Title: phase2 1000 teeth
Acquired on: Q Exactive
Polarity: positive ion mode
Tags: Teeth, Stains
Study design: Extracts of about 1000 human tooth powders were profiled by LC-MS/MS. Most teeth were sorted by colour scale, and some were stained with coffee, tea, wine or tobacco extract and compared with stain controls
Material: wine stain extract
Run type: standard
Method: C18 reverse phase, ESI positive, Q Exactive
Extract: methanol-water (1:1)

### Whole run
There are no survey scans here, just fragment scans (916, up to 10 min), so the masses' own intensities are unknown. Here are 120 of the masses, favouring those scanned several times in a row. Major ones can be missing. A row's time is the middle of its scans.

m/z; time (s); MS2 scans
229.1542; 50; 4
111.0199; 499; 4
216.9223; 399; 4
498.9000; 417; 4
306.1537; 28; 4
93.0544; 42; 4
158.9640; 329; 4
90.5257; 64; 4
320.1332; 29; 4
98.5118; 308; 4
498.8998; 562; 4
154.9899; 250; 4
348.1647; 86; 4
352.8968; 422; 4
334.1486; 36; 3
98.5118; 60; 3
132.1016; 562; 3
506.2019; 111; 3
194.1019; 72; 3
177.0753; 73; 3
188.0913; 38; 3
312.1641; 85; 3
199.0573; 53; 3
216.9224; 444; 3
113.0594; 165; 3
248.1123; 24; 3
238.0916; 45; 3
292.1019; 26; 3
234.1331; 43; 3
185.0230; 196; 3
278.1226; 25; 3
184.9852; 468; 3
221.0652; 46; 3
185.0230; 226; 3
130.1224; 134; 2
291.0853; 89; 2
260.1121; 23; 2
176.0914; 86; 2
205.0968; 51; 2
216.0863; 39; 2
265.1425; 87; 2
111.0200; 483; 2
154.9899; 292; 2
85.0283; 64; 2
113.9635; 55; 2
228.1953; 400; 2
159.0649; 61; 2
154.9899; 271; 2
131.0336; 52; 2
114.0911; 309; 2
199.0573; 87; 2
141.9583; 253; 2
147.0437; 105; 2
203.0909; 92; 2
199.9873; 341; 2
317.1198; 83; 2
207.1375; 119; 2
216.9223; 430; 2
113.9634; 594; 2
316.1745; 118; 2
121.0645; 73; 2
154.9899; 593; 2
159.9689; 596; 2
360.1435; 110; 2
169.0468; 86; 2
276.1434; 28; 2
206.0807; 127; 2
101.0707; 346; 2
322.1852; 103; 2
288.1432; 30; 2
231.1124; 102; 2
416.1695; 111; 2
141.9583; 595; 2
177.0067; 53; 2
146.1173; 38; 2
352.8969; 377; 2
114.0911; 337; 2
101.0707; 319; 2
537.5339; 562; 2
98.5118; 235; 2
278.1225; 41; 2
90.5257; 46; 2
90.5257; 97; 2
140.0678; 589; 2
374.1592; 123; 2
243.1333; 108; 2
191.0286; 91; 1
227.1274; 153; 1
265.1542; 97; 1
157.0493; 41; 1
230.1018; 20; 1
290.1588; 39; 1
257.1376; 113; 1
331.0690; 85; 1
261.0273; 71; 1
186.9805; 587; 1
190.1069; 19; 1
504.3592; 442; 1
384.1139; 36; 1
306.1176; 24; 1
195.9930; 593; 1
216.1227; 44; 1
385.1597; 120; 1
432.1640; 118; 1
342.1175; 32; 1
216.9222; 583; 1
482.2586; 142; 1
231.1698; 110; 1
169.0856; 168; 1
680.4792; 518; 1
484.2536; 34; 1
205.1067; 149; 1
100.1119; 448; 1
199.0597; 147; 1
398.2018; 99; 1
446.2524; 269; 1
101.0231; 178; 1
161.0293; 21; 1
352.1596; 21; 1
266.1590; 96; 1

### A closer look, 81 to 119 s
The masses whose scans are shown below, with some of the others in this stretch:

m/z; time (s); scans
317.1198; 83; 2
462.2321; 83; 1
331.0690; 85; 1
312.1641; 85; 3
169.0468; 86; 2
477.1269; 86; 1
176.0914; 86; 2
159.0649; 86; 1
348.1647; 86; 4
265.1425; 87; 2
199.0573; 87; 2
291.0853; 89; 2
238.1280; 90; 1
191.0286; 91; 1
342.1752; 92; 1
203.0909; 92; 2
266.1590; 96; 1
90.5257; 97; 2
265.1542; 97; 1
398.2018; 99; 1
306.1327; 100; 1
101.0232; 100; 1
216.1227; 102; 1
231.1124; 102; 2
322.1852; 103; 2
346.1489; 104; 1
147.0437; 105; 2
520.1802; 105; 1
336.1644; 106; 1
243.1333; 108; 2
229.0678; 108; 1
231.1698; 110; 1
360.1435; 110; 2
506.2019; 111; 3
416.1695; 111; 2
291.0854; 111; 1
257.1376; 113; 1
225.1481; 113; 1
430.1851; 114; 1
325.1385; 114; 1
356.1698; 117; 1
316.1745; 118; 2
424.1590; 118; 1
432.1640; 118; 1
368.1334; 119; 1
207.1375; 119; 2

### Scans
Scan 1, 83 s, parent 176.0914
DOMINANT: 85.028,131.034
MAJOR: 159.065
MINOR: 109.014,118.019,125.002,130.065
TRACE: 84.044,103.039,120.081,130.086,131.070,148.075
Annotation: Ion formula C7H14NO4+; adduct and structure open. (p = 1.00).
Fragment ions:
85.028 C4H5O2+ (loss of C3H9NO2)
103.039 C4H7O3+ (loss of C3H7NO)
131.034 C5H7O4+ (loss of C2H7N)
159.065 C7H11O4+ (loss of NH3)
Possible structures for C7H10O4 [M+NH4]+ (probability):
ethyl 5-oxooxolane-2-carboxylate, CCOC(=O)C1CCC(=O)O1 0.17
something else 0.83

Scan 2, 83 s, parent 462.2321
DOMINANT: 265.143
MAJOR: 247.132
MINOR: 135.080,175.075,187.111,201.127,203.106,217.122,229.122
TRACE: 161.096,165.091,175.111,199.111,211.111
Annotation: Likely formula C21H32O10 ([M+NH4]+, ion C21H36NO10+). (p = 0.98). Class: Prenol lipids.
Fragment ions:
135.080 C9H11O+
161.096 C11H13O+
165.091 C10H13O2+
175.075 C11H11O2+
175.111 C12H15O+
187.111 C13H15O+
199.111 C14H15O+
201.127 C14H17O+
203.106 C13H15O2+
211.111 C15H15O+
217.122 C14H17O2+
229.122 C15H17O2+
247.132 C15H19O3+
265.143 C15H21O4+
Possible structures for C21H32O10 [M+NH4]+ (probability):
dihydrophaseic acid 4-O-glucoside, CC(C=CC1(O)C2(C)COC1(C)CC(OC1OC(CO)C(O)C(O)C1O)C2)=CC(=O)O 0.27
CC1C2(OC3OC(CO)C(O)C(O)C3O)CC34CC(=O)OC3(CC(O)C4C)C1(C)CO2 0.05
something else 0.68

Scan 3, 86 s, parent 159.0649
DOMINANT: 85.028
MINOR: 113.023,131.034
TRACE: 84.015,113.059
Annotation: Ion formula C7H11O4+; adduct and structure open. (p = 1.00).
Fragment ions:
85.028 C4H5O2+ (loss of C3H6O2)
113.023 C5H5O3+ (loss of C2H6O)
113.059 C6H9O2+ (loss of CH2O2)
131.034 C5H7O4+ (loss of C2H4)

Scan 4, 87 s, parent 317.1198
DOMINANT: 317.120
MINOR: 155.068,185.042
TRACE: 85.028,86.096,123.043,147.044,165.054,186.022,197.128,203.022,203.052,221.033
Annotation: Likely formula C12H22O8 ([M+Na]+, ion C12H22NaO8+). (p = 0.97).
Fragment ions:
85.028 C4H5O2+
123.043 C7H7O2+
147.044 C9H7O2+
155.068 C6H12NaO3+
165.054 C9H9O3+
185.042 C6H10NaO5+
203.052 C6H12NaO6+
317.120 C12H22NaO8+ precursor

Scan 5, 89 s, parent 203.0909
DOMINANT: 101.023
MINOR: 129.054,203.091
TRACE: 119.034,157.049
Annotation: Likely formula C9H14O5 ([M+H]+, ion C9H15O5+). (p = 0.97).
Fragment ions:
101.023 C4H5O3+
129.054 C6H9O3+ (loss of C3H6O2)
157.049 C7H9O4+ (loss of C2H6O)
203.091 C9H15O5+ precursor
Possible structures for C9H14O5 [M+H]+ (probability):
diethyl 2-oxopentanedioate, CCOC(=O)CCC(=O)C(=O)OCC 0.08
Diethyl 2-methyl-3-oxosuccinate, CCOC(=O)C(=O)C(C)C(=O)OCC 0.05
something else 0.87

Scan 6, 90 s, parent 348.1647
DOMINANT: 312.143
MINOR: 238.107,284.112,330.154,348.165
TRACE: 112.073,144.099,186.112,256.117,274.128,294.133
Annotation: Ion formula C15H26NO8+; adduct and structure open. (p = 1.00).
Fragment ions:
238.107 C12H16NO4+
256.117 C12H18NO5+ (loss of C3H8O3)
274.128 C12H20NO6+ (loss of C3H6O2)
284.112 C13H18NO6+
294.133 C15H20NO5+ (loss of 3 H2O)
312.143 C15H22NO6+ (loss of 2 H2O)
330.154 C15H24NO7+ (loss of H2O)
348.165 C15H26NO8+ precursor

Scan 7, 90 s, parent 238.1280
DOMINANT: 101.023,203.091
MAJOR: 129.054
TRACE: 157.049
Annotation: Ion formula C9H20NO6+; adduct and structure open. (p = 0.99).
Fragment ions:
101.023 C4H5O3+
129.054 C6H9O3+
157.049 C7H9O4+
203.091 C9H15O5+ (loss of H2O + NH3)

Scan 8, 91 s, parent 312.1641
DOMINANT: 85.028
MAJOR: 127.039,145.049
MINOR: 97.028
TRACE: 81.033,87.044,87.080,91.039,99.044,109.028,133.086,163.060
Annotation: Elutes with scan 4, and the two masses fit one molecule, C12H22O8, as [M+Na]+ there and [M+NH4]+ here. The ion is then C12H26NO8+.
Fragment ions:
81.033 C5H5O+
85.028 C4H5O2+
87.080 C5H11O+
91.039 C3H7O3+
97.028 C5H5O2+
99.044 C5H7O2+
109.028 C6H5O2+
127.039 C6H7O3+
145.049 C6H9O4+
163.060 C6H11O5+

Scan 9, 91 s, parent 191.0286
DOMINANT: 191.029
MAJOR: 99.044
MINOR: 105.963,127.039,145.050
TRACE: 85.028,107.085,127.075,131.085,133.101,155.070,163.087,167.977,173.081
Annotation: No confident match or formula.

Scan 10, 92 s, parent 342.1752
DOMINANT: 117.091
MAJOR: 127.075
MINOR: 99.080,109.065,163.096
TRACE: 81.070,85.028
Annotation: Likely formula C13H24O9 ([M+NH4]+, ion C13H28NO9+). (p = 0.99). Class: Fatty Acyls.
Fragment ions:
81.070 C6H9+
85.028 C4H5O2+
99.080 C6H11O+
109.065 C7H9O+
117.091 C6H13O2+
127.075 C7H11O2+
163.096 C7H15O4+

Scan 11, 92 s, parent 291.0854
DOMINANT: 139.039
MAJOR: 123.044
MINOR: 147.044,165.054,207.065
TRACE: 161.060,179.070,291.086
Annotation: [M+H]+ of epicatechin (C15H14O6); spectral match. Oc1cc(O)c2c(c1)OC(c1ccc(O)c(O)c1)C(O)C2 Could also be 3`,4,4`,5,7-Pentahydroxyflavan (Oc1cc(O)c2c(c1)OC(c1ccc(O)c(O)c1)CC2O).
Fragment ions:
123.044 C7H7O2+
139.039 C7H7O3+
147.044 C9H7O2+
161.060 C10H9O2+
165.054 C9H9O3+
179.070 C10H11O3+
207.065 C11H11O4+ (loss of C4H4O2)
291.086 C15H15O6+ precursor

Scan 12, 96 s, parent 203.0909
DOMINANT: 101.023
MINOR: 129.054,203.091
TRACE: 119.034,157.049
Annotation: Likely formula C9H14O5 ([M+H]+, ion C9H15O5+). (p = 0.97).
Fragment ions:
101.023 C4H5O3+
129.054 C6H9O3+ (loss of C3H6O2)
157.049 C7H9O4+ (loss of C2H6O)
203.091 C9H15O5+ precursor
Possible structures for C9H14O5 [M+H]+ (probability):
diethyl 2-oxopentanedioate, CCOC(=O)CCC(=O)C(=O)OCC 0.16
Diethyl 2-methyl-3-oxosuccinate, CCOC(=O)C(=O)C(C)C(=O)OCC 0.05
something else 0.79

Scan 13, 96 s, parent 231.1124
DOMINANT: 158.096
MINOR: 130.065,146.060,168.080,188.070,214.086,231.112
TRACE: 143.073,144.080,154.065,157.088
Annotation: [M+H]+, C13H14N2O2, CC1NC(C(=O)O)Cc2c1[nH]c1ccccc21, Tetrahydroharman-3-carboxylic acid [level 2]. Belongs to Alkaloids and derivatives > Harmala alkaloids.
Fragment ions:
130.065 C9H8N+ indolylmethyl (quinolinium)
144.080 C10H10N+ (loss of C3H5NO2)
146.060 C9H8NO+ (loss of C4H7NO)
154.065 C11H8N+ (loss of C2H7NO2)
158.096 C11H12N+ (loss of C2H3NO2)
168.080 C12H10N+ (loss of CH5NO2)
188.070 C11H10NO2+ (loss of C2H5N)
214.086 C13H12NO2+ (loss of NH3)
231.112 C13H15N2O2+ precursor

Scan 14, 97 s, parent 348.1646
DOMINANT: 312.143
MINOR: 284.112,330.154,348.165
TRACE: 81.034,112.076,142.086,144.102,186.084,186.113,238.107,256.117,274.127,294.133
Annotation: Ion formula C15H26NO8+; adduct and structure open. (p = 1.00).
Fragment ions:
112.076 C6H10NO+
144.102 C7H14NO2+
238.107 C12H16NO4+
256.117 C12H18NO5+ (loss of C3H8O3)
274.127 C12H20NO6+ (loss of C3H6O2)
284.112 C13H18NO6+
294.133 C15H20NO5+ (loss of 3 H2O)
312.143 C15H22NO6+ (loss of 2 H2O)
330.154 C15H24NO7+ (loss of H2O)
348.165 C15H26NO8+ precursor

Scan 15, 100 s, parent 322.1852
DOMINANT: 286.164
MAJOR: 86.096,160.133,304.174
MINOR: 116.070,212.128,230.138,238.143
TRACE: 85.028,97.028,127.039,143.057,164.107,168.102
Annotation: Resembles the [M+H]+ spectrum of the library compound (CC(C)CC(NC(C=O)C(O)C(O)C(O)CO)C(=O)O, m/z 294.1547); the precursor differs by +C2H4. (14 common, 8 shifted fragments) Formula C14H27NO7, [M+H]+. The formula is firmer than the structure.
Fragment ions:
85.028 C4H5O2+
86.096 C5H12N+
97.028 C5H5O2+
127.039 C6H7O3+
160.133 C8H18NO2+
164.107 C10H14NO+
212.128 C11H18NO3+
230.138 C11H20NO4+ (loss of C3H8O3)
238.143 C13H20NO3+
286.164 C14H24NO5+ (loss of 2 H2O)
304.174 C14H26NO6+ (loss of H2O)

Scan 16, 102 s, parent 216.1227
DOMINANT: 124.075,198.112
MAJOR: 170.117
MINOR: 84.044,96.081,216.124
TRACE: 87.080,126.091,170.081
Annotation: Ion formula C10H18NO4+; adduct and structure open. (p = 1.00). Class: Carboxylic acids and derivatives.
Fragment ions:
84.044 C4H6NO+
87.080 C5H11O+
96.081 C6H10N+
124.075 C7H10NO+ (loss of C3H8O3)
126.091 C7H12NO+ (loss of C3H6O3)
170.081 C8H12NO3+ (loss of C2H6O)
170.117 C9H16NO2+ (loss of CH2O2)
198.112 C10H16NO3+ (loss of H2O)
216.124 C10H18NO4+ precursor

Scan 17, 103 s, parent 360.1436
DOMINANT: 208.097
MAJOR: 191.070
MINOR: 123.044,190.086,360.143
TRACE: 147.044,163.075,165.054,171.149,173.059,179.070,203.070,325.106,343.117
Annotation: Ion formula C19H22NO6+; adduct and structure open. (p = 0.99). Class: Flavonoids.
Fragment ions:
123.044 C7H7O2+
147.044 C9H7O2+
163.075 C10H11O2+
165.054 C9H9O3+
190.086 C11H12NO2+
191.070 C11H11O3+
208.097 C11H14NO3+
325.106 C19H17O5+ (loss of H2O + NH3)
343.117 C19H19O6+ (loss of NH3)
360.143 C19H22NO6+ precursor

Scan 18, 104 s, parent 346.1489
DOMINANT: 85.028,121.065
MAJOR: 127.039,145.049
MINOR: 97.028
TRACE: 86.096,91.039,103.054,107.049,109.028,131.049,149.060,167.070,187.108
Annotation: Ion formula C15H24NO8+; adduct and structure open. (p = 1.00).
Fragment ions:
85.028 C4H5O2+
91.039 C3H7O3+
97.028 C5H5O2+
103.054 C8H7+
107.049 C7H7O+
109.028 C6H5O2+
121.065 C8H9O+
127.039 C6H7O3+
131.049 C9H7O+
145.049 C6H9O4+
149.060 C9H9O2+
167.070 C9H11O3+

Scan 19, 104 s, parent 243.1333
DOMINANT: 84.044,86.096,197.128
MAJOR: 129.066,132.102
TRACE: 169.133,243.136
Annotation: Likely formula C11H18N2O4 ([M+H]+, ion C11H19N2O4+). (p = 0.83). Class: Carboxylic acids and derivatives.
Fragment ions:
84.044 C4H6NO+
86.096 C5H12N+
129.066 C5H9N2O2+
132.102 C6H14NO2+
197.128 C10H17N2O2+ (loss of CH2O2)
243.136 C11H19N2O4+ precursor
Possible structures for C11H18N2O4 [M+H]+ (probability):
3-(5-butan-2-yl-3,6-dioxopiperazin-2-yl)propanoic acid, CCC(C)C1NC(=O)C(CCC(=O)O)NC1=O 0.07
PyroglutamylIsoleucine, CCC(C)C(NC(=O)C1CCC(=O)N1)C(=O)O 0.06
Pyroglutamylleucine, CC(C)CC(NC(=O)C1CCC(=O)N1)C(=O)O 0.05
something else 0.82

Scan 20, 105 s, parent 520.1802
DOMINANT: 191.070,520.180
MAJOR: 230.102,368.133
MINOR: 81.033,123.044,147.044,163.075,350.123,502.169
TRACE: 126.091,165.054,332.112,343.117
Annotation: Ion formula C25H30NO11+; adduct and structure open. (p = 0.96).
Fragment ions:
81.033 C5H5O+
123.044 C7H7O2+
126.091 C7H12NO+
147.044 C9H7O2+
163.075 C10H11O2+
165.054 C9H9O3+
191.070 C11H11O3+
230.102 C10H16NO5+
332.112 C17H18NO6+
343.117 C19H19O6+
350.123 C17H20NO7+
368.133 C17H22NO8+
502.169 C25H28NO10+ (loss of H2O)
520.180 C25H30NO11+ precursor

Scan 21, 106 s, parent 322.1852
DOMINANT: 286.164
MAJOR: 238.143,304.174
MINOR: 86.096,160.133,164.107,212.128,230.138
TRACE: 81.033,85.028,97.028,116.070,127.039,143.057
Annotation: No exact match. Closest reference: a known compound, CC(C)CC(NC(C=O)C(O)C(O)C(O)CO)C(=O)O ([M+H]+ 294.1547), shifted by +28.0313 (+C2H4). (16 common, 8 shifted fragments) Formula C14H27NO7, [M+H]+. The link is tentative.
Fragment ions:
85.028 C4H5O2+
86.096 C5H12N+
97.028 C5H5O2+
127.039 C6H7O3+
160.133 C8H18NO2+
164.107 C10H14NO+
212.128 C11H18NO3+
230.138 C11H20NO4+ (loss of C3H8O3)
238.143 C13H20NO3+
286.164 C14H24NO5+ (loss of 2 H2O)
304.174 C14H26NO6+ (loss of H2O)

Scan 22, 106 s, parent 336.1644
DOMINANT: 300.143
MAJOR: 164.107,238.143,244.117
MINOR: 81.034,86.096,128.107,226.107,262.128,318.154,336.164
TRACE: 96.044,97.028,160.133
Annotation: Ion formula C14H26NO8+; adduct and structure open. (p = 1.00).
Fragment ions:
81.034 C5H5O+
86.096 C5H12N+
96.044 C5H6NO+
97.028 C5H5O2+
128.107 C7H14NO+
160.133 C8H18NO2+
164.107 C10H14NO+
226.107 C11H16NO4+
238.143 C13H20NO3+
244.117 C11H18NO5+ (loss of C3H8O3)
262.128 C11H20NO6+ (loss of C3H6O2)
300.143 C14H22NO6+ (loss of 2 H2O)
318.154 C14H24NO7+ (loss of H2O)
336.164 C14H26NO8+ precursor

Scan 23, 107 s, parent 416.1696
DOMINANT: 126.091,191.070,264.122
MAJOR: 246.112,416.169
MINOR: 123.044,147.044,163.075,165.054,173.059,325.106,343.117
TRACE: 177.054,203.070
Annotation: Ion formula C22H26NO7+; adduct and structure open. (p = 1.00). Class: Flavonoids.
Fragment ions:
123.044 C7H7O2+
126.091 C7H12NO+
147.044 C9H7O2+
163.075 C10H11O2+
165.054 C9H9O3+
173.059 C11H9O2+
177.054 C10H9O3+
191.070 C11H11O3+
203.070 C12H11O3+
246.112 C14H16NO3+
264.122 C14H18NO4+
325.106 C19H17O5+ (loss of C3H9NO2)
343.117 C19H19O6+ (loss of C3H7NO)
416.169 C22H26NO7+ precursor

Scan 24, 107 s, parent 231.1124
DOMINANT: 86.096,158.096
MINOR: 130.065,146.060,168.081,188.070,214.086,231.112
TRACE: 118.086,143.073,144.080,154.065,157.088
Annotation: Formula C13H14N2O2, ion [M+H]+. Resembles Tetrahydroharman-3-carboxylic acid (CC1NC(C(=O)O)Cc2c1[nH]c1ccccc21) but not peak for peak; possibly an isomer.
Fragment ions:
130.065 C9H8N+
144.080 C10H10N+ (loss of C3H5NO2)
146.060 C9H8NO+ (loss of C4H7NO)
154.065 C11H8N+ (loss of C2H7NO2)
158.096 C11H12N+ (loss of C2H3NO2)
168.081 C12H10N+ (loss of CH5NO2)
188.070 C11H10NO2+ (loss of C2H5N)
214.086 C13H12NO2+ (loss of NH3)
231.112 C13H15N2O2+ precursor

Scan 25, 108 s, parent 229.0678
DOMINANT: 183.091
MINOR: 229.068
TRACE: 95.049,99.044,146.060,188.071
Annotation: Best ion formula, uncertain: C8H14NaO6+. This ion alone may not settle the call.

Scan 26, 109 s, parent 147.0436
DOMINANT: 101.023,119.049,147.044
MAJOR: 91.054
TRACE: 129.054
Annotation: Ion formula C9H7O2+; adduct and structure open. (p = 0.99).
Fragment ions:
91.054 C7H7+ (loss of C2O2)
119.049 C8H7O+ (loss of CO)
147.044 C9H7O2+ precursor

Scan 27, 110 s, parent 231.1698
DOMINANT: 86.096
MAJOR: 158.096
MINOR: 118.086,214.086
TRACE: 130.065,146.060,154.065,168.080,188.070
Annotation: Likely formula C11H22N2O3 ([M+H]+, ion C11H23N2O3+). (p = 0.91).
Fragment ions:
86.096 C5H12N+
118.086 C5H12NO2+
Possible structures for C11H22N2O3 [M+H]+ (probability):
Leucylvaline, CC(C)CC(N)C(=O)NC(C(=O)O)C(C)C 0.12
something else 0.88

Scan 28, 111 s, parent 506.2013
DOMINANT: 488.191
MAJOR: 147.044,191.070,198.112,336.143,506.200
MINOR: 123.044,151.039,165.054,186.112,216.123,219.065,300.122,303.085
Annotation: Ion formula C25H32NO10+; adduct and structure open. (p = 0.93).
Fragment ions:
123.044 C7H7O2+
147.044 C9H7O2+
151.039 C8H7O3+
165.054 C9H9O3+
186.112 C9H16NO3+
191.070 C11H11O3+
198.112 C10H16NO3+
216.123 C10H18NO4+
219.065 C12H11O4+
300.122 C17H18NO4+
303.085 C16H15O6+
336.143 C17H22NO6+
488.191 C25H30NO9+ (loss of H2O)
506.200 C25H32NO10+ precursor

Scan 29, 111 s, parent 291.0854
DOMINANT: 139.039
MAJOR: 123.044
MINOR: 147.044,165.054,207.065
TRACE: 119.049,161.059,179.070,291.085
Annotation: Putatively epicatechin (C15H14O6, [M+H]+): Oc1cc(O)c2c(c1)OC(c1ccc(O)c(O)c1)C(O)C2 Alternative with the same formula: 3`,4,4`,5,7-Pentahydroxyflavan (Oc1cc(O)c2c(c1)OC(c1ccc(O)c(O)c1)CC2O). Class: Phenylpropanoids and polyketides / Flavonoids.
Fragment ions:
119.049 C8H7O+
123.044 C7H7O2+
139.039 C7H7O3+
147.044 C9H7O2+
161.059 C10H9O2+
165.054 C9H9O3+
179.070 C10H11O3+
207.065 C11H11O4+ (loss of C4H4O2)
291.085 C15H15O6+ precursor

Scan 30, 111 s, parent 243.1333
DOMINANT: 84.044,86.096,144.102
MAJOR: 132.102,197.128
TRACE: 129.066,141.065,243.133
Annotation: Ion formula C11H19N2O4+; adduct and structure open. (p = 1.00). Class: Carboxylic acids and derivatives.
Fragment ions:
84.044 C4H6NO+
86.096 C5H12N+
129.066 C5H9N2O2+
132.102 C6H14NO2+
141.065 C6H9N2O2+
144.102 C7H14NO2+ (loss of C4H5NO2)
197.128 C10H17N2O2+ (loss of CH2O2)
243.133 C11H19N2O4+ precursor

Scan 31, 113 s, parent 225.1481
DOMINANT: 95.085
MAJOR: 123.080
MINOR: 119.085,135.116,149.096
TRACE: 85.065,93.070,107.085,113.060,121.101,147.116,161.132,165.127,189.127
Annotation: Level 3: related to the [M+H-H2O]+ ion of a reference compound, CC(=O)CCCCC(=O)CCCCC(=O)O, with +CH2 (+14.0157 Da). 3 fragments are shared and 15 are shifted. That gives C13H21O3+. The formula is firmer than the structure.
Fragment ions:
85.065 C5H9O+
93.070 C7H9+
95.085 C7H11+
107.085 C8H11+
119.085 C9H11+
121.101 C9H13+
123.080 C8H11O+
135.116 C10H15+ (loss of C3H6O3)
147.116 C11H15+ (loss of C2H6O3)
149.096 C10H13O+ (loss of C3H8O2)
161.132 C12H17+ (loss of CH2O2 + H2O)
165.127 C11H17O+ (loss of C2H4O2)
189.127 C13H17O+ (loss of 2 H2O)

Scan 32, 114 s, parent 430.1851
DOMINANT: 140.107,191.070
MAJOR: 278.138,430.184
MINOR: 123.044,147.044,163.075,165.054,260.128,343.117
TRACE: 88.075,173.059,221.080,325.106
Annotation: Likely formula C23H27NO7 ([M+H]+, ion C23H28NO7+). (p = 0.84).
Fragment ions:
88.075 C4H10NO+
123.044 C7H7O2+
140.107 C8H14NO+
147.044 C9H7O2+
163.075 C10H11O2+
165.054 C9H9O3+
173.059 C11H9O2+
191.070 C11H11O3+
221.080 C12H13O4+
260.128 C15H18NO3+
278.138 C15H20NO4+
325.106 C19H17O5+
343.117 C19H19O6+ (loss of C4H9NO)
430.184 C23H28NO7+ precursor

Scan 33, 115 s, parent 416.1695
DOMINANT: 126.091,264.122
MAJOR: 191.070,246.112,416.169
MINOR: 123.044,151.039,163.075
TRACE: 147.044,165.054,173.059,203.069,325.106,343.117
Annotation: Ion formula C22H26NO7+; adduct and structure open. (p = 1.00).
Fragment ions:
123.044 C7H7O2+
126.091 C7H12NO+
147.044 C9H7O2+
151.039 C8H7O3+
163.075 C10H11O2+
165.054 C9H9O3+
173.059 C11H9O2+
191.070 C11H11O3+
203.069 C12H11O3+
246.112 C14H16NO3+
264.122 C14H18NO4+
325.106 C19H17O5+ (loss of C3H9NO2)
343.117 C19H19O6+ (loss of C3H7NO)
416.169 C22H26NO7+ precursor

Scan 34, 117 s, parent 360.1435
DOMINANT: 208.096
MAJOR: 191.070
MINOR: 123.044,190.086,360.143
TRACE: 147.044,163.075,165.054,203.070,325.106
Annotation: Likely formula C19H21NO6 ([M+H]+, ion C19H22NO6+). (p = 0.97). Class: Flavonoids.
Fragment ions:
123.044 C7H7O2+
147.044 C9H7O2+
190.086 C11H12NO2+
191.070 C11H11O3+
208.096 C11H14NO3+
325.106 C19H17O5+ (loss of H2O + NH3)
360.143 C19H22NO6+ precursor
Possible structures for C19H21NO6 [M+H]+ (probability):
Oc1ccc(C2Oc3cc(O)c(C4CCCN4)c(O)c3CC2O)cc1O (in silico) 0.12
Oc1ccc(C2Oc3c(c(O)cc(O)c3C3CCCN3)CC2O)cc1O (in silico) 0.03
something else 0.85

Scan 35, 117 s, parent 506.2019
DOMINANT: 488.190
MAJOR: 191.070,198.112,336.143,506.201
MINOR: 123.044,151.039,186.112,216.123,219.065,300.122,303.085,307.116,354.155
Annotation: Ion formula C25H32NO10+; adduct and structure open. (p = 0.93).
Fragment ions:
123.044 C7H7O2+
151.039 C8H7O3+
186.112 C9H16NO3+
191.070 C11H11O3+
198.112 C10H16NO3+
216.123 C10H18NO4+
219.065 C12H11O4+
300.122 C17H18NO4+
303.085 C16H15O6+
307.116 C16H19O6+
336.143 C17H22NO6+
488.190 C25H30NO9+ (loss of H2O)
506.201 C25H32NO10+ precursor

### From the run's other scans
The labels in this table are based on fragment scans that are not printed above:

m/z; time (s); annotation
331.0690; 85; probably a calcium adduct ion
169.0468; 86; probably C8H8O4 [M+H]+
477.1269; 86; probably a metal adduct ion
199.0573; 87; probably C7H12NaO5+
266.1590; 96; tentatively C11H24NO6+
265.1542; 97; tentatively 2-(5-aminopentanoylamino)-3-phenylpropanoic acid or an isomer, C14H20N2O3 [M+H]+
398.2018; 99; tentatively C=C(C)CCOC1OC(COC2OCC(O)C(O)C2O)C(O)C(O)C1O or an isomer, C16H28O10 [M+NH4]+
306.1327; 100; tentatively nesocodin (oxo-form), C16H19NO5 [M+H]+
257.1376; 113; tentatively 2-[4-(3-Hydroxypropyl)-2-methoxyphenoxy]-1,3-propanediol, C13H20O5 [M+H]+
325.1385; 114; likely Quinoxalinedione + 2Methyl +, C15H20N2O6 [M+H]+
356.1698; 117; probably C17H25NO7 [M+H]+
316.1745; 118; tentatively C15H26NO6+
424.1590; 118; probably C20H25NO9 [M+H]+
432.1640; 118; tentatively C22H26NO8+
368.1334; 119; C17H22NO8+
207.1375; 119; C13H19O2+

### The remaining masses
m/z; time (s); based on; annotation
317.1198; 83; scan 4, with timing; probably [M+Na]+ of the molecule that gives 312.1641 (C12H22O8)
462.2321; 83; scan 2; probably C21H32O10 [M+NH4]+
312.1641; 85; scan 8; probably C12H22O8 [M+NH4]+
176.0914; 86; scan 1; C7H14NO4+
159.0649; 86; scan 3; C7H11O4+
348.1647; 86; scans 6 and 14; C15H26NO8+
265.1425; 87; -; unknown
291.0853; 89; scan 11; putatively epicatechin or an isomer, C15H14O6 [M+H]+
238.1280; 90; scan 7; C9H20NO6+
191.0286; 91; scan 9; unknown
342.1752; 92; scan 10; probably C13H24O9 [M+NH4]+
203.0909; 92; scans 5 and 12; probably C9H14O5 [M+H]+
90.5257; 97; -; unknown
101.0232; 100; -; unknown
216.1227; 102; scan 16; C10H18NO4+
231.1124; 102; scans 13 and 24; putatively Tetrahydroharman-3-carboxylic acid, C13H14N2O2 [M+H]+
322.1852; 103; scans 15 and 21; probably C14H27NO7 [M+H]+
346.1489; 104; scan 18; C15H24NO8+
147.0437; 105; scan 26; C9H7O2+
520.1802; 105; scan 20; C25H30NO11+
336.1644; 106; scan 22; C14H26NO8+
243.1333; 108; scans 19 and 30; probably C11H18N2O4 [M+H]+
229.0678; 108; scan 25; tentatively C8H14NaO6+
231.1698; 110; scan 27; probably C11H22N2O3 [M+H]+
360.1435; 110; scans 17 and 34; probably C19H21NO6 [M+H]+
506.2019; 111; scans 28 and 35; C25H32NO10+
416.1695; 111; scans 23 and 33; C22H26NO7+
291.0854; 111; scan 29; putatively epicatechin or an isomer, C15H14O6 [M+H]+
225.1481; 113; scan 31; C13H21O3+
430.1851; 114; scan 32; probably C23H27NO7 [M+H]+

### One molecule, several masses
- At 85 s, 2 masses probably come from one molecule, C12H22O8: 312.1641 [M+NH4]+ and 317.1198 [M+Na]+.